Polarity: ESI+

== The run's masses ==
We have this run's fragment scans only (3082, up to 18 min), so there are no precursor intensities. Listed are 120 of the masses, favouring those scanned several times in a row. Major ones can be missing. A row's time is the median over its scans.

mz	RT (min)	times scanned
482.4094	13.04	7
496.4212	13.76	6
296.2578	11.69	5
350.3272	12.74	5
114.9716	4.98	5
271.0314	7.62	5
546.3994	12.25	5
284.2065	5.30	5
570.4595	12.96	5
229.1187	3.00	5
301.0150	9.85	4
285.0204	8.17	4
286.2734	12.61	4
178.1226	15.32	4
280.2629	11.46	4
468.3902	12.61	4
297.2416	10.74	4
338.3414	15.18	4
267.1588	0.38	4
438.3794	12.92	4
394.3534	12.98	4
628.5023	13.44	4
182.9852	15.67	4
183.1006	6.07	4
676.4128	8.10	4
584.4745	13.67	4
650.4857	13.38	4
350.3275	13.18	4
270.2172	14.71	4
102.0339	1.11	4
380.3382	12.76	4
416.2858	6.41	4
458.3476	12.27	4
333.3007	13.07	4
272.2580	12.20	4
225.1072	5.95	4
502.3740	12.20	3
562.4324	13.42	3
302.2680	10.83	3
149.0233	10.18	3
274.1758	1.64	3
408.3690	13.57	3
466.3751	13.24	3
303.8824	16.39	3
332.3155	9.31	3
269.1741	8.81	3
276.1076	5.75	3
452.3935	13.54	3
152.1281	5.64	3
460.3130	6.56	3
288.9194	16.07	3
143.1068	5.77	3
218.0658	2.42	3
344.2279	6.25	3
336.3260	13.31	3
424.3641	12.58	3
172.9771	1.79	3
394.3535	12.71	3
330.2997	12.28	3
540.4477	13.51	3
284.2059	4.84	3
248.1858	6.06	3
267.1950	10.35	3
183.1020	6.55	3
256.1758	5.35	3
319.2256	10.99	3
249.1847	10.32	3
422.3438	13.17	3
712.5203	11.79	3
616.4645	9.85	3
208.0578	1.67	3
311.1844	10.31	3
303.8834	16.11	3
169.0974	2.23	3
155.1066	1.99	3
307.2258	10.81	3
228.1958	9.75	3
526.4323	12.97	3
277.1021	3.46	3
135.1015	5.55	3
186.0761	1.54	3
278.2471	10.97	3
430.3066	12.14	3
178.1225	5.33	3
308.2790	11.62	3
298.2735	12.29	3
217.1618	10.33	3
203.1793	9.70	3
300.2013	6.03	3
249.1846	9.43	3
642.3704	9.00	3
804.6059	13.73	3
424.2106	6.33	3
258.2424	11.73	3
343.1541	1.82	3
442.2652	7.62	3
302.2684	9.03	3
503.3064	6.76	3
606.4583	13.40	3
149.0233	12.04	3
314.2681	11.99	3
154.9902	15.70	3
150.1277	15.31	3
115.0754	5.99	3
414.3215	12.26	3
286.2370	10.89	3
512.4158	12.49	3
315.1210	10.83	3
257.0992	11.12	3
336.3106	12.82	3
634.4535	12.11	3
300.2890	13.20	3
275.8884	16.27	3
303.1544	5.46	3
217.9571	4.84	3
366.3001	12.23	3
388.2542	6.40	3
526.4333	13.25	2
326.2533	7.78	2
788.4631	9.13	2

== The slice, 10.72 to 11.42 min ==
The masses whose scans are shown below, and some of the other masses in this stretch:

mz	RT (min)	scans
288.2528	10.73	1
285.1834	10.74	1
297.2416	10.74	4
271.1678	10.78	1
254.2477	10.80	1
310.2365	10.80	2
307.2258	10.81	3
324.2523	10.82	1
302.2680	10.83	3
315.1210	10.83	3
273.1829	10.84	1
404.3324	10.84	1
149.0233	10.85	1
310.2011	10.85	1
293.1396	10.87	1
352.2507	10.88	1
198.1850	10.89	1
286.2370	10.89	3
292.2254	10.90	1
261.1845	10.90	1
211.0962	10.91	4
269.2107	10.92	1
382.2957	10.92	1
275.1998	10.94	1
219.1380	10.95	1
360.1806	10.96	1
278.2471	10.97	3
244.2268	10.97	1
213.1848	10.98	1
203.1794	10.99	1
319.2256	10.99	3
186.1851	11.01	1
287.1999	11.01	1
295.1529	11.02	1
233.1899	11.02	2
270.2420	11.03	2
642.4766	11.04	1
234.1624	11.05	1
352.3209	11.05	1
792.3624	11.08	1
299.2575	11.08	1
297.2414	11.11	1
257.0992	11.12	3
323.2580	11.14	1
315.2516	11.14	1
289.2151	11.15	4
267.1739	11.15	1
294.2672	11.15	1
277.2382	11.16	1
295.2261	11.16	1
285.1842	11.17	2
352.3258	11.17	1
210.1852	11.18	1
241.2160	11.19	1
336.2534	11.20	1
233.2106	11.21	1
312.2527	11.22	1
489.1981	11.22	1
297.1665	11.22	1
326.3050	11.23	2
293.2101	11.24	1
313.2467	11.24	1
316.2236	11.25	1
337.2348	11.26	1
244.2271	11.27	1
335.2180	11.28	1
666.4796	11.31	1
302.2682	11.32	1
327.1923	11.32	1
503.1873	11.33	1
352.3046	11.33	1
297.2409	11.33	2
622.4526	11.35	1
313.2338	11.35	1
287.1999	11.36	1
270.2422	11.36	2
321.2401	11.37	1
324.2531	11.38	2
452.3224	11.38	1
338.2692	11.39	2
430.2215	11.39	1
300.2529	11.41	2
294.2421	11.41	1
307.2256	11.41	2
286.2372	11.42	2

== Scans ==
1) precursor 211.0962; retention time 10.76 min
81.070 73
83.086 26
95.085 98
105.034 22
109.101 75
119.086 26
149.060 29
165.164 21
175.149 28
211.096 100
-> Ion C11H15O4+, likely [M+H]+ of C11H14O4; structure open.
Peak formulas, by exact mass: 81.070: C6H9+; 83.086: C6H11+; 95.085: C7H11+; 105.034: C7H5O+; 109.101: C8H13+; 119.086: C9H11+; 149.060: C9H9O2+; 211.096: C11H15O4+ (precursor)

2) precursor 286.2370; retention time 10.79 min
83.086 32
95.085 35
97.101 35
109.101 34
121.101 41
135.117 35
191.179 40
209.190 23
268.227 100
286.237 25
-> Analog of FA 14:1 amide of glycine; mass difference +2.0157, +H2. Likely C16H31NO3, observed as [M+H]+. The scaffold is a hypothesis.
Peak formulas, by exact mass: 83.086: C6H11+; 95.085: C7H11+; 97.101: C7H13+; 109.101: C8H13+; 121.101: C9H13+; 135.117: C10H15+; 191.179: C14H23+; 209.190: C14H25O+; 286.237: C16H32NO3+ (precursor)

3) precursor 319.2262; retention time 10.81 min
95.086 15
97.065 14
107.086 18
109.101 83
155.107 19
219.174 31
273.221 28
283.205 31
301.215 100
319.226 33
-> Composition C20H31O3+; not identified further.
Peak formulas, by exact mass: 95.086: C7H11+; 97.065: C6H9O+; 107.086: C8H11+; 109.101: C8H13+; 155.107: C9H15O2+; 219.174: C15H23O+; 273.221: C19H29O+; 283.205: C20H27O+; 301.215: C20H29O2+; 319.226: C20H31O3+ (precursor)

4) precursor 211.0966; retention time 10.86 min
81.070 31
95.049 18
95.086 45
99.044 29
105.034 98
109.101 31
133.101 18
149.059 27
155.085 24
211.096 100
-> Ion C11H15O4+, likely [M+H]+ of C11H14O4; structure open.
Peak formulas, by exact mass: 81.070: C6H9+; 95.049: C6H7O+; 95.086: C7H11+; 99.044: C5H7O2+; 105.034: C7H5O+; 109.101: C8H13+; 133.101: C10H13+; 149.059: C9H9O2+; 211.096: C11H15O4+ (precursor)

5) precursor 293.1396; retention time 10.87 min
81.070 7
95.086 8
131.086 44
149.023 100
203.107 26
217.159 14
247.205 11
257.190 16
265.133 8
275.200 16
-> Formula candidates: C16H21O5+ 0.11. Low-mass fragments fit 131.086 C10H11+, 95.086 C7H11+, 81.070 C6H9+.

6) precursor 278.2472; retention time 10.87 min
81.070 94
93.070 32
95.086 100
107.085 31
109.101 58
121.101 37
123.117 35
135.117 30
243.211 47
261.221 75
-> Composition C18H32NO+; not identified further.
Peak formulas, by exact mass: 81.070: C6H9+; 93.070: C7H9+; 95.086: C7H11+; 107.085: C8H11+; 109.101: C8H13+; 121.101: C9H13+; 123.117: C9H15+; 135.117: C10H15+; 243.211: C18H27+; 261.221: C18H29O+

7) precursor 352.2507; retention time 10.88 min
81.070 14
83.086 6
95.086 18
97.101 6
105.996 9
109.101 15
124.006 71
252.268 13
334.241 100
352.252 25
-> Ion C17H38NO4S+, likely [M+H]+ of C17H37NO4S; structure open. Class: Organic sulfonic acids and derivatives.
Peak formulas, by exact mass: 81.070: C6H9+; 83.086: C6H11+; 95.086: C7H11+; 97.101: C7H13+; 105.996: C2H4NO2S+; 109.101: C8H13+; 124.006: C2H6NO3S+; 252.268: C17H34N+; 334.241: C17H36NO3S+; 352.252: C17H38NO4S+ (precursor)

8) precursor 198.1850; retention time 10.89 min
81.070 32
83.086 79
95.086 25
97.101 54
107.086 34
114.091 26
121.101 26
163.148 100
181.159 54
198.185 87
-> Level 3: related to the [M+H-H2O]+ ion of 3-hydroxylauric acid, CCCCCCCCCC(O)CC(=O)O, with +HN -O (-0.9840 Da). Ion formula C12H24NO+. Suggests O replaced by NH (such as acid to amide).
Peak formulas, by exact mass: 81.070: C6H9+; 83.086: C6H11+; 95.086: C7H11+; 97.101: C7H13+; 107.086: C8H11+; 114.091: C6H12NO+; 121.101: C9H13+; 163.148: C12H19+; 181.159: C12H21O+; 198.185: C12H24NO+ (precursor)

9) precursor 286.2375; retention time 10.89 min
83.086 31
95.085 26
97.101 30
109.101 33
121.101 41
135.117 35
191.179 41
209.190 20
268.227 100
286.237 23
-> Level 3: related to FA 14:1 amide of glycine, with +H2 (+2.0157 Da). So [M+H]+ of C16H31NO3. The link is tentative.
Peak formulas, by exact mass: 83.086: C6H11+; 95.085: C7H11+; 97.101: C7H13+; 109.101: C8H13+; 121.101: C9H13+; 135.117: C10H15+; 191.179: C14H23+; 209.190: C14H25O+; 286.237: C16H32NO3+ (precursor)

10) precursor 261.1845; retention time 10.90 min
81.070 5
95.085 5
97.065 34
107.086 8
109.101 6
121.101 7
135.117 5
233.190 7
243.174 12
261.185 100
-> Composition C17H25O2+; not identified further.
Peak formulas, by exact mass: 81.070: C6H9+; 95.085: C7H11+; 97.065: C6H9O+; 107.086: C8H11+; 109.101: C8H13+; 121.101: C9H13+; 135.117: C10H15+; 233.190: C16H25O+; 243.174: C17H23O+; 261.185: C17H25O2+ (precursor)

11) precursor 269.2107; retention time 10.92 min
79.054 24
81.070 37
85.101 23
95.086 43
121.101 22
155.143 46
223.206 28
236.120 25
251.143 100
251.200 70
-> Appears at about the same time as scan 2, and the two masses fit one molecule, C16H31NO3, as [M+H]+ there and [M+H-NH3]+ here. The ion is then C16H29O3+.
Peak formulas, by exact mass: 79.054: C6H7+; 81.070: C6H9+; 85.101: C6H13+; 95.086: C7H11+; 121.101: C9H13+; 155.143: C10H19O+; 223.206: C15H27O+; 251.200: C16H27O2+

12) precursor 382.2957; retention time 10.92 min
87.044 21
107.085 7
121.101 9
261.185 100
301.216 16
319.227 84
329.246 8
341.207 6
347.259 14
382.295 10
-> Ion C22H40NO4+, likely [M+NH4]+ of C22H36O4; structure open.
Peak formulas, by exact mass: 87.044: C4H7O2+; 107.085: C8H11+; 121.101: C9H13+; 301.216: C20H29O2+; 319.227: C20H31O3+; 329.246: C22H33O2+; 347.259: C22H35O3+; 382.295: C22H40NO4+ (precursor)

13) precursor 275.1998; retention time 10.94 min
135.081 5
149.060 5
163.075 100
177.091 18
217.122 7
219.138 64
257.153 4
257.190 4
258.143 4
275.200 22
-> Composition C18H27O2+; not identified further.
Peak formulas, by exact mass: 135.081: C9H11O+; 149.060: C9H9O2+; 163.075: C10H11O2+; 177.091: C11H13O2+; 217.122: C14H17O2+; 219.138: C14H19O2+; 275.200: C18H27O2+ (precursor)

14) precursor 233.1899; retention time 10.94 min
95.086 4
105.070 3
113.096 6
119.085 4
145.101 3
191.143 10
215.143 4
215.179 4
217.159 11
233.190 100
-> Composition C16H25O+; not identified further.
Peak formulas, by exact mass: 95.086: C7H11+; 105.070: C8H9+; 113.096: C7H13O+; 119.085: C9H11+; 145.101: C11H13+; 191.143: C13H19O+; 215.179: C16H23+; 217.159: C15H21O+; 233.190: C16H25O+ (precursor)

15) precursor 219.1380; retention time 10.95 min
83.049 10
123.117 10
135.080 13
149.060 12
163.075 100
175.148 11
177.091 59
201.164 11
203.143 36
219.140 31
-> Composition C14H19O2+; not identified further.
Peak formulas, by exact mass: 83.049: C5H7O+; 123.117: C9H15+; 135.080: C9H11O+; 149.060: C9H9O2+; 163.075: C10H11O2+; 175.148: C13H19+; 177.091: C11H13O2+; 219.140: C14H19O2+ (precursor)

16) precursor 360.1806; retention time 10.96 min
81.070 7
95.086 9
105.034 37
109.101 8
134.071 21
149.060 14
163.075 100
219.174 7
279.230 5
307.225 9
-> Tentatively Di(propylene glycol) dibenzoate, CC(COCC(C)OC(=O)c1ccccc1)OC(=O)c1ccccc1 or a related isomer (C20H22O5, [M+NH4]+). Class: Benzene and substituted derivatives.
Peak formulas, by exact mass: 81.070: C6H9+; 95.086: C7H11+; 105.034: C7H5O+; 109.101: C8H13+; 149.060: C9H9O2+; 163.075: C10H11O2+; 219.174: C15H23O+
Possible structures for C20H22O5 [M+NH4]+ (probability): 0.22 Di(propylene glycol) dibenzoate, CC(COCC(C)OC(=O)c1ccccc1)OC(=O)c1ccccc1; 0.16 2-(2-benzoyloxypropoxy)propyl benzoate, CC(COC(=O)c1ccccc1)OCC(C)OC(=O)c1ccccc1; 0.10 2-(1-benzoyloxypropan-2-yloxy)propyl benzoate, CC(COC(=O)c1ccccc1)OC(C)COC(=O)c1ccccc1; 0.08 3-(3-benzoyloxypropoxy)propyl benzoate, O=C(OCCCOCCCOC(=O)c1ccccc1)c1ccccc1; 0.44 other

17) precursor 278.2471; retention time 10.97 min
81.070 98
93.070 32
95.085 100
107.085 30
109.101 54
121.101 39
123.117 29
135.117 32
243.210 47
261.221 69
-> Composition C18H32NO+; not identified further.
Peak formulas, by exact mass: 81.070: C6H9+; 93.070: C7H9+; 95.085: C7H11+; 107.085: C8H11+; 109.101: C8H13+; 121.101: C9H13+; 123.117: C9H15+; 135.117: C10H15+; 243.210: C18H27+; 261.221: C18H29O+

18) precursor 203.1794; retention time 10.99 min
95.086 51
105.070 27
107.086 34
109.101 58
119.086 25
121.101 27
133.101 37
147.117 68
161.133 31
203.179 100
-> Composition C15H23+; not identified further.
Peak formulas, by exact mass: 95.086: C7H11+; 105.070: C8H9+; 107.086: C8H11+; 109.101: C8H13+; 119.086: C9H11+; 121.101: C9H13+; 133.101: C10H13+; 147.117: C11H15+; 161.133: C12H17+; 203.179: C15H23+ (precursor)

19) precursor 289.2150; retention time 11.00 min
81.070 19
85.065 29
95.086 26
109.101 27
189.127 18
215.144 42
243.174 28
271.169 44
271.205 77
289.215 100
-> Composition C19H29O2+; not identified further.
Peak formulas, by exact mass: 81.070: C6H9+; 85.065: C5H9O+; 95.086: C7H11+; 109.101: C8H13+; 189.127: C13H17O+; 215.144: C15H19O+; 243.174: C17H23O+; 271.205: C19H27O+; 289.215: C19H29O2+ (precursor)

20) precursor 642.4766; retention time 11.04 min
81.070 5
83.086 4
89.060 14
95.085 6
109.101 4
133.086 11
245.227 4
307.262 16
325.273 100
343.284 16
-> Low-mass fragments fit 95.085 C7H11+, 89.060 C4H9O2+.

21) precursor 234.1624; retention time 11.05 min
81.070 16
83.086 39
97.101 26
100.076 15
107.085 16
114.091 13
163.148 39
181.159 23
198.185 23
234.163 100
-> Ion formula probably C12H25ClNO+.
Peak formulas, by exact mass: 81.070: C6H9+; 83.086: C6H11+; 97.101: C7H13+; 100.076: C5H10NO+; 107.085: C8H11+; 114.091: C6H12NO+; 198.185: C12H24NO+; 234.163: C12H25ClNO+ (precursor)

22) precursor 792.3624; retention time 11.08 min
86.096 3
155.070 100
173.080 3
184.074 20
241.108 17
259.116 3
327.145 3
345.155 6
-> Ion C36H58NO18+, likely [M+NH4]+ of C36H54O18; structure open.
Peak formulas, by exact mass: 155.070: C8H11O3+; 241.108: C12H17O5+; 345.155: C16H25O8+
Possible structures for C36H54O18 [M+NH4]+ (probability): 0.19 CC1CC(=O)OC(C)CC(=O)OC(C)CC(=O)OC(C)CC(=O)OC(C)CC(=O)OC(C)CC(=O)OC(C)CC(=O)OC(C)CC(=O)OC(C)CC(=O)O1 (in silico); 0.81 other

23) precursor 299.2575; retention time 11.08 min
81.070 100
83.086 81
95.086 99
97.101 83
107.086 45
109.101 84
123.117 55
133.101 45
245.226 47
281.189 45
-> Ion C18H35O3+, likely [M+H]+ of C18H34O3; structure open.
Peak formulas, by exact mass: 81.070: C6H9+; 83.086: C6H11+; 95.086: C7H11+; 97.101: C7H13+; 107.086: C8H11+; 109.101: C8H13+; 123.117: C9H15+; 133.101: C10H13+; 245.226: C18H29+
Possible structures for C18H34O3 [M+H]+ (probability): 0.23 FA 18:1+1O, CCCCCCCCC1OC1CCCCCCCC(=O)O; 0.05 10-Oxooctadecanoic acid, CCCCCCCCC(=O)CCCCCCCCC(=O)O; 0.04 12-Oxooctadecanoic acid, CCCCCCC(=O)CCCCCCCCCCC(=O)O; 0.68 other

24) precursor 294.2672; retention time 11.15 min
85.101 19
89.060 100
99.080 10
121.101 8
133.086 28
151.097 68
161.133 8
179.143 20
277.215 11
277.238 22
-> Low-mass fragments fit 89.060 C4H9O2+, 85.101 C6H13+. Commonly read as 89.060 (polyethylene glycol unit), though other structures fit.

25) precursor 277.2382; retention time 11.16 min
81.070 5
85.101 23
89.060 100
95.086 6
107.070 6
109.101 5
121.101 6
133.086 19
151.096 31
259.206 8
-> [M+H]+ of C15H32O4; best candidate, uncertain: 2-[2-(2-nonoxyethoxy)ethoxy]ethanol, CCCCCCCCCOCCOCCOCCO.
Peak formulas, by exact mass: 81.070: C6H9+; 85.101: C6H13+; 95.086: C7H11+; 107.070: C4H11O3+; 109.101: C8H13+; 121.101: C9H13+; 151.096: C6H15O4+
Possible structures for C15H32O4 [M+H]+ (probability): 0.64 2-[2-(2-nonoxyethoxy)ethoxy]ethanol, CCCCCCCCCOCCOCCOCCO; 0.36 other

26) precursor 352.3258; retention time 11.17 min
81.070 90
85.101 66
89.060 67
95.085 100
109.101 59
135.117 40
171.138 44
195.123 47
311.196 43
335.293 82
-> Low-mass fragments fit 135.117 C10H15+, 109.101 C8H13+, 95.085 C7H11+, 89.060 C4H9O2+, 85.101 C6H13+, 81.070 C6H9+. Commonly read as 89.060 (polyethylene glycol unit), though other structures fit.

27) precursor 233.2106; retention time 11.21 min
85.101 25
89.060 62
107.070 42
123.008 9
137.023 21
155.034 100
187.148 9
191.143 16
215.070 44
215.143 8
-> Composition C13H29O3+; not identified further. This scan alone may not settle the call. Some main peaks are unassigned, so the spectrum may be mixed.

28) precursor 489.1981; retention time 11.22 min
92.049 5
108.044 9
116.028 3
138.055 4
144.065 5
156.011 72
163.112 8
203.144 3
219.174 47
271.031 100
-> Ion C24H33N4O3S2+, likely [M+H]+ of C24H32N4O3S2; structure open. Class: Benzene and substituted derivatives.
Peak formulas, by exact mass: 92.049: C6H6N+; 108.044: C6H6NO+; 138.055: C7H8NO2+; 144.065: C6H10NO3+; 156.011: C6H6NO2S+; 163.112: C11H15O+; 219.174: C15H23O+; 271.031: C9H11N4O2S2+

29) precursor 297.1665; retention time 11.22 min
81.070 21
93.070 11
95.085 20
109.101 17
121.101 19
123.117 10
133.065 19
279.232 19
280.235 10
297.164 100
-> Low-mass fragments fit 123.117 C9H15+, 121.101 C9H13+, 109.101 C8H13+, 95.085 C7H11+, 93.070 C7H9+, 81.070 C6H9+.

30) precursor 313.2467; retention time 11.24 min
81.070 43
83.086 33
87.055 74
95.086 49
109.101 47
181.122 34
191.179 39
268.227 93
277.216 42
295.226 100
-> Low-mass fragments fit 109.101 C8H13+, 95.086 C7H11+, 87.055 C3H7N2O+, 83.086 C6H11+, 81.070 C6H9+.

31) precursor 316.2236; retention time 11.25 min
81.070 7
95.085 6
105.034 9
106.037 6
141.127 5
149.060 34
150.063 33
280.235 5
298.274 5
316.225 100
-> Ion formula probably C18H31NNaO2+. This ion alone may not settle the call.
Peak formulas, by exact mass: 81.070: C6H9+; 95.085: C7H11+; 105.034: C7H5O+; 141.127: C9H17O+; 149.060: C9H9O2+; 316.225: C18H31NNaO2+ (precursor)

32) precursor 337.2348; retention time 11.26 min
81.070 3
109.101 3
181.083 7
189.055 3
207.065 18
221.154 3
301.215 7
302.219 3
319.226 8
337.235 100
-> Ion formula probably C18H34NaO4+. This scan alone may not settle the call.
Peak formulas, by exact mass: 81.070: C6H9+; 109.101: C8H13+; 181.083: C8H14NaO3+; 319.226: C18H32NaO3+; 337.235: C18H34NaO4+ (precursor)

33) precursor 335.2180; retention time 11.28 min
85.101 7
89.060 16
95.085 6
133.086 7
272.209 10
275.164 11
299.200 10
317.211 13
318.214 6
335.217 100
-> Ion formula probably C18H32NaO4+. This ion alone may not settle the call.
Peak formulas, by exact mass: 85.101: C6H13+; 95.085: C7H11+; 335.217: C18H32NaO4+ (precursor)

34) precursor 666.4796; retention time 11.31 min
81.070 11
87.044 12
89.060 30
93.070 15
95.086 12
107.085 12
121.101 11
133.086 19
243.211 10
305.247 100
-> Formula candidates: C34H68NO11+ 0.38. Low-mass fragments fit 121.101 C9H13+, 107.085 C8H11+, 95.086 C7H11+, 93.070 C7H9+, 89.060 C4H9O2+, 87.044 C4H7O2+, 81.070 C6H9+. Commonly read as 89.060 (polyethylene glycol unit), though other structures fit.

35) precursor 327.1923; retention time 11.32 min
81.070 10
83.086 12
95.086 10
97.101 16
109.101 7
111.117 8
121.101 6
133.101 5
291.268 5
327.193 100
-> Ion C19H28NaO3+, likely [M+Na]+ of C19H28O3; structure open. This ion alone may not settle the call.
Peak formulas, by exact mass: 81.070: C6H9+; 83.086: C6H11+; 95.086: C7H11+; 97.101: C7H13+; 109.101: C8H13+; 111.117: C8H15+; 121.101: C9H13+; 133.101: C10H13+; 327.193: C19H28NaO3+ (precursor)

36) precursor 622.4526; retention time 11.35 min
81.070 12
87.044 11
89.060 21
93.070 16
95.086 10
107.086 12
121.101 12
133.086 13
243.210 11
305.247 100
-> Formula candidates: C32H64NO10+ 0.65. If right, neutral C32H60O10, [M+NH4]+. If C32H64NO10+: assigned product ions: 305.247 C20H33O2+, 243.210 C18H27+, 133.086 C6H13O3+, 121.101 C9H13+, 107.086 C8H11+, 95.086 C7H11+, 93.070 C7H9+, 89.060 C4H9O2+, 87.044 C4H7O2+, 81.070 C6H9+.

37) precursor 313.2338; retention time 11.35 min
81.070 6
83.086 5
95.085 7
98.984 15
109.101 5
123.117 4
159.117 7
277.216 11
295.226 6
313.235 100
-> Ion C16H34NaO4+, likely [M+Na]+ of C16H34O4; structure open. This ion alone may not settle the call.
Peak formulas, by exact mass: 81.070: C6H9+; 83.086: C6H11+; 95.085: C7H11+; 109.101: C8H13+; 123.117: C9H15+; 295.226: C16H32NaO3+; 313.235: C16H34NaO4+ (precursor)

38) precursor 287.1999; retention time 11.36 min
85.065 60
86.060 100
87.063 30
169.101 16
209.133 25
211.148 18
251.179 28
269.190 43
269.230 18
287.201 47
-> Composition C19H27O2+; not identified further. Class: Steroids and steroid derivatives.
Peak formulas, by exact mass: 85.065: C5H9O+; 169.101: C13H13+; 209.133: C16H17+; 211.148: C16H19+; 251.179: C19H23+; 269.190: C19H25O+; 287.201: C19H27O2+ (precursor)
Possible structures (probability): 0.10 CC12CCC3C(=CCC4CC(=O)CCC43C)C1CCC2=O as [M+H]+; 0.07 CC12CCC(O)CC1=CCC1C2CCC2(C)C(=O)CC(O)C12 as [M+H-H2O]+; 0.06 CC12CCC3C(=CC=C4CC(O)CCC43C)C1CCC2=O as [M+H]+; 0.05 CC12CCC3C(CC=C4CC(O)=CCC43C)C1CCC2=O as [M+H]+; 0.72 other

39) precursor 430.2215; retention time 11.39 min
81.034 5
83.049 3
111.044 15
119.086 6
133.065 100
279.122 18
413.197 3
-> Formula candidates: C24H32NO6+ 0.85. If right, neutral C24H28O6, [M+NH4]+. If C24H32NO6+: peaks explained: 279.122 C15H19O5+, 133.065 C9H9O+, 119.086 C9H11+, 111.044 C6H7O2+, 81.034 C5H5O+.

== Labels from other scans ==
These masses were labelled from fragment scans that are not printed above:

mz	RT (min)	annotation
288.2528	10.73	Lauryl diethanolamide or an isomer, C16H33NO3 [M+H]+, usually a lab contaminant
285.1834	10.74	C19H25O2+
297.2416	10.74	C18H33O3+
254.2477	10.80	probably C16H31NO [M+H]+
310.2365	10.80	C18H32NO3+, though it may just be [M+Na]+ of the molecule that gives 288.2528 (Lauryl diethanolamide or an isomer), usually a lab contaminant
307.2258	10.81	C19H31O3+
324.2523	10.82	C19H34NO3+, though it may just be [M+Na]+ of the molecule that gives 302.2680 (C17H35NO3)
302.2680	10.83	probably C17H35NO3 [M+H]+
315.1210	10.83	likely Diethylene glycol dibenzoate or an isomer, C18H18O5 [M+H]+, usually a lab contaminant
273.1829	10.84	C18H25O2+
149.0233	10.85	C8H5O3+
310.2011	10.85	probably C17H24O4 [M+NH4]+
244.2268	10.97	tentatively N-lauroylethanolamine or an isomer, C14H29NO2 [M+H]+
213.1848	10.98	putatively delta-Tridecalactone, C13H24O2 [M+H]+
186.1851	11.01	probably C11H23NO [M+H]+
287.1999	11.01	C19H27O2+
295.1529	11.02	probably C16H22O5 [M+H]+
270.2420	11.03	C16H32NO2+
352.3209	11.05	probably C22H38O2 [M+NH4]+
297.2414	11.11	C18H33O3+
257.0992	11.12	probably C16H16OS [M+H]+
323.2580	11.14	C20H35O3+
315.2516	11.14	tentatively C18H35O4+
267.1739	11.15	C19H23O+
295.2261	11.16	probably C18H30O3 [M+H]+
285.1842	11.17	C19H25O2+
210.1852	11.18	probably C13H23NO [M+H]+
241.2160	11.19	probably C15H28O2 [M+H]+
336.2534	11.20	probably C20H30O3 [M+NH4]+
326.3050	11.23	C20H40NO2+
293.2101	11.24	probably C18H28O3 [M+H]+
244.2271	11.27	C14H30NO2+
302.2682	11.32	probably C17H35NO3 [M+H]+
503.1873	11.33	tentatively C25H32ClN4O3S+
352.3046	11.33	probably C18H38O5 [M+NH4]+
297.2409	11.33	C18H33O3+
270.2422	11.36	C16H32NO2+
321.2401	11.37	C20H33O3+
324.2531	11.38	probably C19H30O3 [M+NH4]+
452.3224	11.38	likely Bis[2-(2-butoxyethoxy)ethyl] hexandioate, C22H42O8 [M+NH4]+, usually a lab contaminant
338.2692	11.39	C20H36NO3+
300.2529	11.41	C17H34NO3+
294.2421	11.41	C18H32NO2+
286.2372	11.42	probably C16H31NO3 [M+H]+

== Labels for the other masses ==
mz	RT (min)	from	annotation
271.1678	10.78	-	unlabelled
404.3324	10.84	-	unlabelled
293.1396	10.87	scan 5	unlabelled
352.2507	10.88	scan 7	probably C17H37NO4S [M+H]+
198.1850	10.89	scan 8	C12H24NO+
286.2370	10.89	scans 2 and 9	probably C16H31NO3 [M+H]+
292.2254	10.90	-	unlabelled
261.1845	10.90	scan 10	C17H25O2+
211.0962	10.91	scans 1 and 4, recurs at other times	probably C11H14O4 [M+H]+ (perhaps background, or a peak's tail)
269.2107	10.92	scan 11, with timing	probably [M+H-NH3]+ of the molecule that gives 286.2370 (C16H31NO3)
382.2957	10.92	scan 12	probably C22H36O4 [M+NH4]+
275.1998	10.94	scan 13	C18H27O2+
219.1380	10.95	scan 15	C14H19O2+
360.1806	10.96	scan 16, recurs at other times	tentatively Di(propylene glycol) dibenzoate or an isomer, C20H22O5 [M+NH4]+, usually a lab contaminant (perhaps background, or a peak's tail)
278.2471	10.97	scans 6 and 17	C18H32NO+
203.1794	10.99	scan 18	C15H23+
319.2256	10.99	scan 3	C20H31O3+
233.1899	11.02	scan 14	C16H25O+
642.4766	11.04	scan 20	unlabelled
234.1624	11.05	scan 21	tentatively C12H25ClNO+
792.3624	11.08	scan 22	probably C36H54O18 [M+NH4]+
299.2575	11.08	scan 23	probably C18H34O3 [M+H]+
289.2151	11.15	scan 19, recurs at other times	C19H29O2+ (perhaps background, or a peak's tail)
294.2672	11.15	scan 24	unlabelled
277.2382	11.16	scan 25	tentatively 2-[2-(2-nonoxyethoxy)ethoxy]ethanol, C15H32O4 [M+H]+, usually a lab contaminant
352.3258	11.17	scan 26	unlabelled
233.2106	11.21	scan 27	probably C13H29O3+ (the spectrum may be mixed)
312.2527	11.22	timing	probably [M+NH4]+ of the molecule that gives 295.2261 (C18H30O3)
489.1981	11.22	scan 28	probably C24H32N4O3S2 [M+H]+
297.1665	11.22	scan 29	unlabelled
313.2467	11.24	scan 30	unlabelled
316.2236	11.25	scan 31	tentatively C18H31NNaO2+
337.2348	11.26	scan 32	tentatively C18H34NaO4+
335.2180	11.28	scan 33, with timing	tentatively C18H32NaO4+, though it may just be [M+2Na-H]+ of the molecule that gives 313.2338 (C16H34O4)
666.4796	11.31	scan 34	unlabelled
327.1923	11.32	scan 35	probably C19H28O3 [M+Na]+
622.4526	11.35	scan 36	unlabelled
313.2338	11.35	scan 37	probably C16H34O4 [M+Na]+
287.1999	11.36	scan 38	C19H27O2+
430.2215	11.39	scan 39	unlabelled
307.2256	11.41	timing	probably [M+H]+ of the molecule that gives 324.2531 (C19H30O3)

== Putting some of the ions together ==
- At 10.89 min, 2 masses probably come from one molecule, C16H31NO3: 286.2370 [M+H]+ and 269.2107 [M+H-NH3]+.
- At 11.16 min, 2 masses probably come from one molecule, C18H30O3: 295.2261 [M+H]+ and 312.2527 [M+NH4]+.
- At 11.38 min, 2 masses probably come from one molecule, C19H30O3: 324.2531 [M+NH4]+ and 307.2256 [M+H]+.